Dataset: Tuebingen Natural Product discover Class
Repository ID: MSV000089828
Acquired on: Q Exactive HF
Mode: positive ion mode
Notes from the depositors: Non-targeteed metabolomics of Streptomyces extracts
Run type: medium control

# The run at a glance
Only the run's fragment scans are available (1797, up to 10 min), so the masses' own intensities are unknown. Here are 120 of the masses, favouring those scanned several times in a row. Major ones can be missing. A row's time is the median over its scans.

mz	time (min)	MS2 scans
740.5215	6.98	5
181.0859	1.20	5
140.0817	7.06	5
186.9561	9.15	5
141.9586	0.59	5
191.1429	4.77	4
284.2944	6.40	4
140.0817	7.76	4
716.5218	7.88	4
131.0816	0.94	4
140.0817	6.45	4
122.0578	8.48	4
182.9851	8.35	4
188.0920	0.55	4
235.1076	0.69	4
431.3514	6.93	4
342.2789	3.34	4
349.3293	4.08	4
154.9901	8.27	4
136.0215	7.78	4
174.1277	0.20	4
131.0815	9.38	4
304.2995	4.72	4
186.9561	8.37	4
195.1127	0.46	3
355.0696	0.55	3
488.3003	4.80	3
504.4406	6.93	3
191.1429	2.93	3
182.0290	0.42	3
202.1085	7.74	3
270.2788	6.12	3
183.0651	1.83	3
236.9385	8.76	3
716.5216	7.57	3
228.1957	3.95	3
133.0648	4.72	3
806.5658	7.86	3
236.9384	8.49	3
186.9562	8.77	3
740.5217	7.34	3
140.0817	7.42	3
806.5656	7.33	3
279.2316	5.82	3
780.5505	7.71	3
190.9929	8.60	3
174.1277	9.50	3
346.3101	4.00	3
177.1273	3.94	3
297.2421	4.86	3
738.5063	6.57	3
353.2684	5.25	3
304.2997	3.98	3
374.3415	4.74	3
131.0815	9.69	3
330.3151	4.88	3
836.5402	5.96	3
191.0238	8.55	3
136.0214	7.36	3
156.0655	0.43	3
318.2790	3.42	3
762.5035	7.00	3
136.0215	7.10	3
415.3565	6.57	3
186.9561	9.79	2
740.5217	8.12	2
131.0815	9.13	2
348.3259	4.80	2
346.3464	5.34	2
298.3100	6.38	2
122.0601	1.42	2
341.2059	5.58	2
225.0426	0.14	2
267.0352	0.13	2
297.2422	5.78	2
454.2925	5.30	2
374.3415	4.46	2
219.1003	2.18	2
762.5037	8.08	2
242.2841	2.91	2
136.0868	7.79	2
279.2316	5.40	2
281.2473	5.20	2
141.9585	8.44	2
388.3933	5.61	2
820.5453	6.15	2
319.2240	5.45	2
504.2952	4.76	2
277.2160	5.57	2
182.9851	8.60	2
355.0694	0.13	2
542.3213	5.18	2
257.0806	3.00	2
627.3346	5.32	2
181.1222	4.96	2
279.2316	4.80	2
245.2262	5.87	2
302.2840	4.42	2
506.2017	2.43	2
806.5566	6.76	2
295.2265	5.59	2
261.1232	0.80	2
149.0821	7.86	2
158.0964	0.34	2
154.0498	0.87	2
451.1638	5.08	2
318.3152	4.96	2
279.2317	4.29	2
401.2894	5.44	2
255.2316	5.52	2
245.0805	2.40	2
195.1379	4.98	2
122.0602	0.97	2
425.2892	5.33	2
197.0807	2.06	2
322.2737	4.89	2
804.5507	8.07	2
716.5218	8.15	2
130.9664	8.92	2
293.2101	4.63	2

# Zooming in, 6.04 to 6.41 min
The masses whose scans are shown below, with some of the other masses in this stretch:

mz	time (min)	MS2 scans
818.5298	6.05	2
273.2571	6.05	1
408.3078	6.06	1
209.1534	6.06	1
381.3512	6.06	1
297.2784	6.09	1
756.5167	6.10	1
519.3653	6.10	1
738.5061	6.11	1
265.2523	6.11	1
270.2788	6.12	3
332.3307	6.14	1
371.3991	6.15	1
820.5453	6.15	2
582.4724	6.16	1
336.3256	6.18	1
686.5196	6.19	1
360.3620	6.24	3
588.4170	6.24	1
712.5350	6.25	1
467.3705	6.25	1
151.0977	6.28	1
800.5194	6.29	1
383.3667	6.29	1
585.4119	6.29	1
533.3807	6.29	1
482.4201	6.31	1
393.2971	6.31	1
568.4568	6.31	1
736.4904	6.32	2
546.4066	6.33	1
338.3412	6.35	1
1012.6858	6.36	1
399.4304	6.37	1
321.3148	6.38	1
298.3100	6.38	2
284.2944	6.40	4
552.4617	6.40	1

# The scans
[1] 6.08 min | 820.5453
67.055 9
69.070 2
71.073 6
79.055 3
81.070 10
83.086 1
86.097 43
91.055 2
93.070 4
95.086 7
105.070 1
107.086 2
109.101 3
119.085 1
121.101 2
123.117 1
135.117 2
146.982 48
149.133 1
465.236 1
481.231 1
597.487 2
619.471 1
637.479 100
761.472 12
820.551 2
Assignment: Ion formula probably C44H80NNaO9P+.

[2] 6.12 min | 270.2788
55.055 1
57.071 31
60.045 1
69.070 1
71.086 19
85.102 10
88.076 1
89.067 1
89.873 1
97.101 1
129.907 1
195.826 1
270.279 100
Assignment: Ion formula C17H36NO+; adduct and structure open.
Assigned peaks: m/z 57.071 C4H9+ | m/z 69.070 C5H9+ | m/z 71.086 C5H11+ (C12H25NO lost) | m/z 85.102 C6H13+ (C11H23NO lost) | m/z 270.279 precursor

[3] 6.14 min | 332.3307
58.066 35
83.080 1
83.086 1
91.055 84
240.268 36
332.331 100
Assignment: Benzyl-dimethyl-tetradecylammonium, CCCCCCCCCCCCCC[N+](C)(C)Cc1ccccc1 or a close isomer (C23H42N, [M]+). Class: Benzene and substituted derivatives.
Assigned peaks: m/z 58.066 C3H8N+ | m/z 91.055 C7H7+ | m/z 240.268 C16H34N+ (C7H8 lost) | m/z 332.331 precursor

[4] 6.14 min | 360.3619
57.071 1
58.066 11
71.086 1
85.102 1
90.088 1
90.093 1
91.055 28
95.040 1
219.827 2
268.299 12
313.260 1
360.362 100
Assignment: Cetalkonium, CCCCCCCCCCCCCCCC[N+](C)(C)Cc1ccccc1 or a close isomer (C25H46N, [M]+). Class: Benzene and substituted derivatives.
Assigned peaks: m/z 57.071 C4H9+ | m/z 58.066 C3H8N+ | m/z 91.055 C7H7+ | m/z 268.299 C18H38N+ (C7H8 lost) | m/z 360.362 precursor

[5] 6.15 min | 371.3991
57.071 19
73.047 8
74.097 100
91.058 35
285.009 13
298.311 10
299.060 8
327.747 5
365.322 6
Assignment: Ion formula probably C23H51N2O+.
Assigned peaks: m/z 57.071 C4H9+ | m/z 74.097 C4H12N+ | m/z 298.311 C19H40NO+ (C4H11N lost)

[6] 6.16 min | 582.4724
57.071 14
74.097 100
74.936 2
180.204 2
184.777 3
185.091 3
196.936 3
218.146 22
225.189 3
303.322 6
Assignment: By mass alone: 74.097 C4H12N+. Formula candidates: C34H64NO6+ 0.20.

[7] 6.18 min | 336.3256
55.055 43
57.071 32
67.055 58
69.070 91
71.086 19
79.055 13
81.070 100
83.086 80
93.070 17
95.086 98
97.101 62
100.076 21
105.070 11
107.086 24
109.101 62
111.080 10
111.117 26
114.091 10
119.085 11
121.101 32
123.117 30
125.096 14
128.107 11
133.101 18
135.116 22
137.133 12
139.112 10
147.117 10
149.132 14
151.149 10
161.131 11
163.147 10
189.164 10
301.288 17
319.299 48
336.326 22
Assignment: A weak lead: FA 22:2 amide, C22H41NO, [M+H]+.
Assigned peaks: m/z 55.055 C4H7+ | m/z 57.071 C4H9+ | m/z 67.055 C5H7+ | m/z 69.070 C5H9+ | m/z 71.086 C5H11+ | m/z 79.055 C6H7+ | m/z 81.070 C6H9+ | m/z 83.086 C6H11+ | m/z 93.070 C7H9+ | m/z 95.086 C7H11+ | m/z 97.101 C7H13+ | m/z 100.076 C5H10NO+ | m/z 105.070 C8H9+ | m/z 107.086 C8H11+ | m/z 109.101 C8H13+ | m/z 111.080 C7H11O+ | m/z 111.117 C8H15+ | m/z 114.091 C6H12NO+ | m/z 119.085 C9H11+ | m/z 121.101 C9H13+ | m/z 123.117 C9H15+ | m/z 125.096 C8H13O+ | m/z 128.107 C7H14NO+ | m/z 133.101 C10H13+ | m/z 135.116 C10H15+ | m/z 137.133 C10H17+ (C12H25NO lost) | m/z 139.112 C9H15O+ (C13H27N lost) | m/z 147.117 C11H15+ | m/z 149.132 C11H17+ (C11H25NO lost) | m/z 151.149 C11H19+ (C11H23NO lost) | m/z 319.299 C22H39O+ (NH3 lost) | m/z 336.326 precursor

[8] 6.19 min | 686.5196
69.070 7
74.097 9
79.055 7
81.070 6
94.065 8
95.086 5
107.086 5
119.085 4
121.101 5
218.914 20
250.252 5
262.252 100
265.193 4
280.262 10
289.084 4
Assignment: Ion formula probably C38H72NO9+.

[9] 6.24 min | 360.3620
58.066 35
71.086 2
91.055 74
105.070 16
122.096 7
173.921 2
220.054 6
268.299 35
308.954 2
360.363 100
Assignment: Cetalkonium, CCCCCCCCCCCCCCCC[N+](C)(C)Cc1ccccc1 or a close isomer (C25H46N, [M]+). Class: Benzene and substituted derivatives.
Assigned peaks: m/z 58.066 C3H8N+ | m/z 91.055 C7H7+ | m/z 105.070 C8H9+ | m/z 122.096 C8H12N+ | m/z 268.299 C18H38N+ (C7H8 lost) | m/z 360.363 precursor

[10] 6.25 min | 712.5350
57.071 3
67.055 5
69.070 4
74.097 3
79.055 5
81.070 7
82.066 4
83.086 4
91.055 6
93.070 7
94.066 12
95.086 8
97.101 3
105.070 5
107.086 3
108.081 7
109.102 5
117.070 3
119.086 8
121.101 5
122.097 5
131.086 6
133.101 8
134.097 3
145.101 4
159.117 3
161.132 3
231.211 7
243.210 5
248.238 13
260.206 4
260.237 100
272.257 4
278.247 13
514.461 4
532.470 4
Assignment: A weak lead: HexCer 34:3;O3, C40H73NO9, [M+H]+.
Assigned peaks: m/z 67.055 C5H7+ | m/z 79.055 C6H7+ | m/z 81.070 C6H9+ | m/z 91.055 C7H7+ | m/z 93.070 C7H9+ | m/z 94.066 C6H8N+ | m/z 95.086 C7H11+ | m/z 105.070 C8H9+ | m/z 108.081 C7H10N+ | m/z 109.102 C8H13+ | m/z 119.086 C9H11+ | m/z 121.101 C9H13+ | m/z 122.097 C8H12N+ | m/z 131.086 C10H11+ | m/z 133.101 C10H13+ | m/z 231.211 C17H27+ | m/z 248.238 C17H30N+ | m/z 260.237 C18H30N+

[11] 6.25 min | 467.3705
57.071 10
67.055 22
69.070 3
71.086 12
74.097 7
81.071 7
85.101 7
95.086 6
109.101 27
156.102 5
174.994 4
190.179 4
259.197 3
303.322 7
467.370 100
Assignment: By mass alone: 156.102 C8H14NO2+, 109.101 C8H13+, 95.086 C7H11+, 85.101 C6H13+, 74.097 C4H12N+, 71.086 C5H11+, 69.070 C5H9+.

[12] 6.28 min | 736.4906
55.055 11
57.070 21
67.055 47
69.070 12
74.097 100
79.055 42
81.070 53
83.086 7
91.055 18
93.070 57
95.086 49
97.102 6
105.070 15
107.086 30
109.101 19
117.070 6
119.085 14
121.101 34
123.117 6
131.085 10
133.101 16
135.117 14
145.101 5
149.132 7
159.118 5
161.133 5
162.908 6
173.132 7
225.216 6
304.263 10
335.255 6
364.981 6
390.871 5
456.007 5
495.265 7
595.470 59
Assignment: [M+H]+ of PE 36:6, C41H70NO8P (rule-based lipid annotation).
Assigned peaks: m/z 55.055 C4H7+ | m/z 57.070 C4H9+ | m/z 67.055 C5H7+ | m/z 69.070 C5H9+ | m/z 74.097 C4H12N+ | m/z 79.055 C6H7+ | m/z 81.070 C6H9+ | m/z 83.086 C6H11+ | m/z 91.055 C7H7+ | m/z 93.070 C7H9+ | m/z 95.086 C7H11+ | m/z 97.102 C7H13+ | m/z 105.070 C8H9+ | m/z 107.086 C8H11+ | m/z 109.101 C8H13+ | m/z 117.070 C9H9+ | m/z 119.085 C9H11+ | m/z 121.101 C9H13+ | m/z 123.117 C9H15+ | m/z 131.085 C10H11+ | m/z 133.101 C10H13+ | m/z 135.117 C10H15+ | m/z 145.101 C11H13+ | m/z 149.132 C11H17+ | m/z 159.118 C12H15+ | m/z 161.133 C12H17+ | m/z 173.132 C13H17+

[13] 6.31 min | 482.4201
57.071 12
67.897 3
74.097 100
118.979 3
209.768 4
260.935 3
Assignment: Formula candidates: C29H56NO4+ 0.72. Under C29H56NO4+: fragment formulas: 74.097 C4H12N+, 57.071 C4H9+.

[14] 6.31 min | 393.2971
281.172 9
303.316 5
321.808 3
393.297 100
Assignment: Ion formula probably C22H42NaO4+.

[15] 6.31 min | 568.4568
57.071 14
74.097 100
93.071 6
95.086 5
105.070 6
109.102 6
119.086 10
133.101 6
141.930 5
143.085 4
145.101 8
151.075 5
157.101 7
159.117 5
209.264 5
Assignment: Formula candidates: C33H62NO6+ 0.87. Under C33H62NO6+: fragment formulas: 159.117 C12H15+, 157.101 C12H13+, 151.075 C9H11O2+, 145.101 C11H13+, 143.085 C11H11+, 133.101 C10H13+, 119.086 C9H11+, 109.102 C8H13+, 105.070 C8H9+, 95.086 C7H11+, 93.071 C7H9+, 57.071 C4H9+.

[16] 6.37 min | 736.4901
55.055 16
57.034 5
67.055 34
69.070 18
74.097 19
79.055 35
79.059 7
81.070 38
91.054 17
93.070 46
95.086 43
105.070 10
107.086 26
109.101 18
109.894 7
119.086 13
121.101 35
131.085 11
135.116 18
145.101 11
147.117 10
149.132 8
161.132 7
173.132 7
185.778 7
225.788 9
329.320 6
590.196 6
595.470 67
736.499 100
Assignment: Level 3: PE 36:6 | C41H70NO8P | [M+H]+.
Assigned peaks: m/z 55.055 C4H7+ | m/z 57.034 C3H5O+ | m/z 67.055 C5H7+ | m/z 69.070 C5H9+ | m/z 74.097 C4H12N+ | m/z 79.055 C6H7+ | m/z 81.070 C6H9+ | m/z 91.054 C7H7+ | m/z 93.070 C7H9+ | m/z 95.086 C7H11+ | m/z 105.070 C8H9+ | m/z 107.086 C8H11+ | m/z 109.101 C8H13+ | m/z 119.086 C9H11+ | m/z 121.101 C9H13+ | m/z 131.085 C10H11+ | m/z 135.116 C10H15+ | m/z 145.101 C11H13+ | m/z 147.117 C11H15+ | m/z 149.132 C11H17+ | m/z 161.132 C12H17+ | m/z 736.499 precursor

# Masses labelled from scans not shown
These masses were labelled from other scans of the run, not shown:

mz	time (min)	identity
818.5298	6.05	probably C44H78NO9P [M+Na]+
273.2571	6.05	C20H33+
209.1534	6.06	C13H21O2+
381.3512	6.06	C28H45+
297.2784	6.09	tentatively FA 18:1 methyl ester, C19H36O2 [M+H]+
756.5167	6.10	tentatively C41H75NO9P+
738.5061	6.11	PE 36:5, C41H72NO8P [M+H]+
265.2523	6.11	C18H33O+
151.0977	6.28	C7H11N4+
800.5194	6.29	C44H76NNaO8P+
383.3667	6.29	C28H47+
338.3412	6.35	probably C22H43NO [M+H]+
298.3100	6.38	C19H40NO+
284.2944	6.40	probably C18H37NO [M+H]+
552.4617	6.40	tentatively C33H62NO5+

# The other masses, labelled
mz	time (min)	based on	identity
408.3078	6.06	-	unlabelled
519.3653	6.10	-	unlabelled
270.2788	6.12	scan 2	C17H36NO+
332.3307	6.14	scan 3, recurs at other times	Benzyl-dimethyl-tetradecylammonium or an isomer, C23H42N [M]+, usually a lab contaminant (perhaps background, or a peak's tail)
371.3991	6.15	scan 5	tentatively C23H51N2O+
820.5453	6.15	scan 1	tentatively C44H80NNaO9P+
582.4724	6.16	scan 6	unlabelled
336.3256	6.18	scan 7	tentatively FA 22:2 amide, C22H41NO [M+H]+, usually a lab contaminant
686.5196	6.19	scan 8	tentatively C38H72NO9+
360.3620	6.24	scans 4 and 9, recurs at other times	Cetalkonium or an isomer, C25H46N [M]+, usually a lab contaminant (perhaps background, or a peak's tail)
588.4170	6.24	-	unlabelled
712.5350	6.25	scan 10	tentatively HexCer 34:3;O3, C40H73NO9 [M+H]+
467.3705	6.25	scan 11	unlabelled
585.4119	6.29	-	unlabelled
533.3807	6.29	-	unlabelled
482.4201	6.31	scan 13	unlabelled
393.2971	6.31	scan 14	tentatively C22H42NaO4+
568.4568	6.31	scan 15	unlabelled
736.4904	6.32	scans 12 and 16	PE 36:6, C41H70NO8P [M+H]+
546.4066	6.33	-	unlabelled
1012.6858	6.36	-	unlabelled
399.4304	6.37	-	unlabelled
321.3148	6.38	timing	probably [M+H-NH3]+ of the molecule that gives 338.3412 (C22H43NO)

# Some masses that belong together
- At 6.35 min, 2 masses probably come from one molecule, C22H43NO: 338.3412 [M+H]+ and 321.3148 [M+H-NH3]+.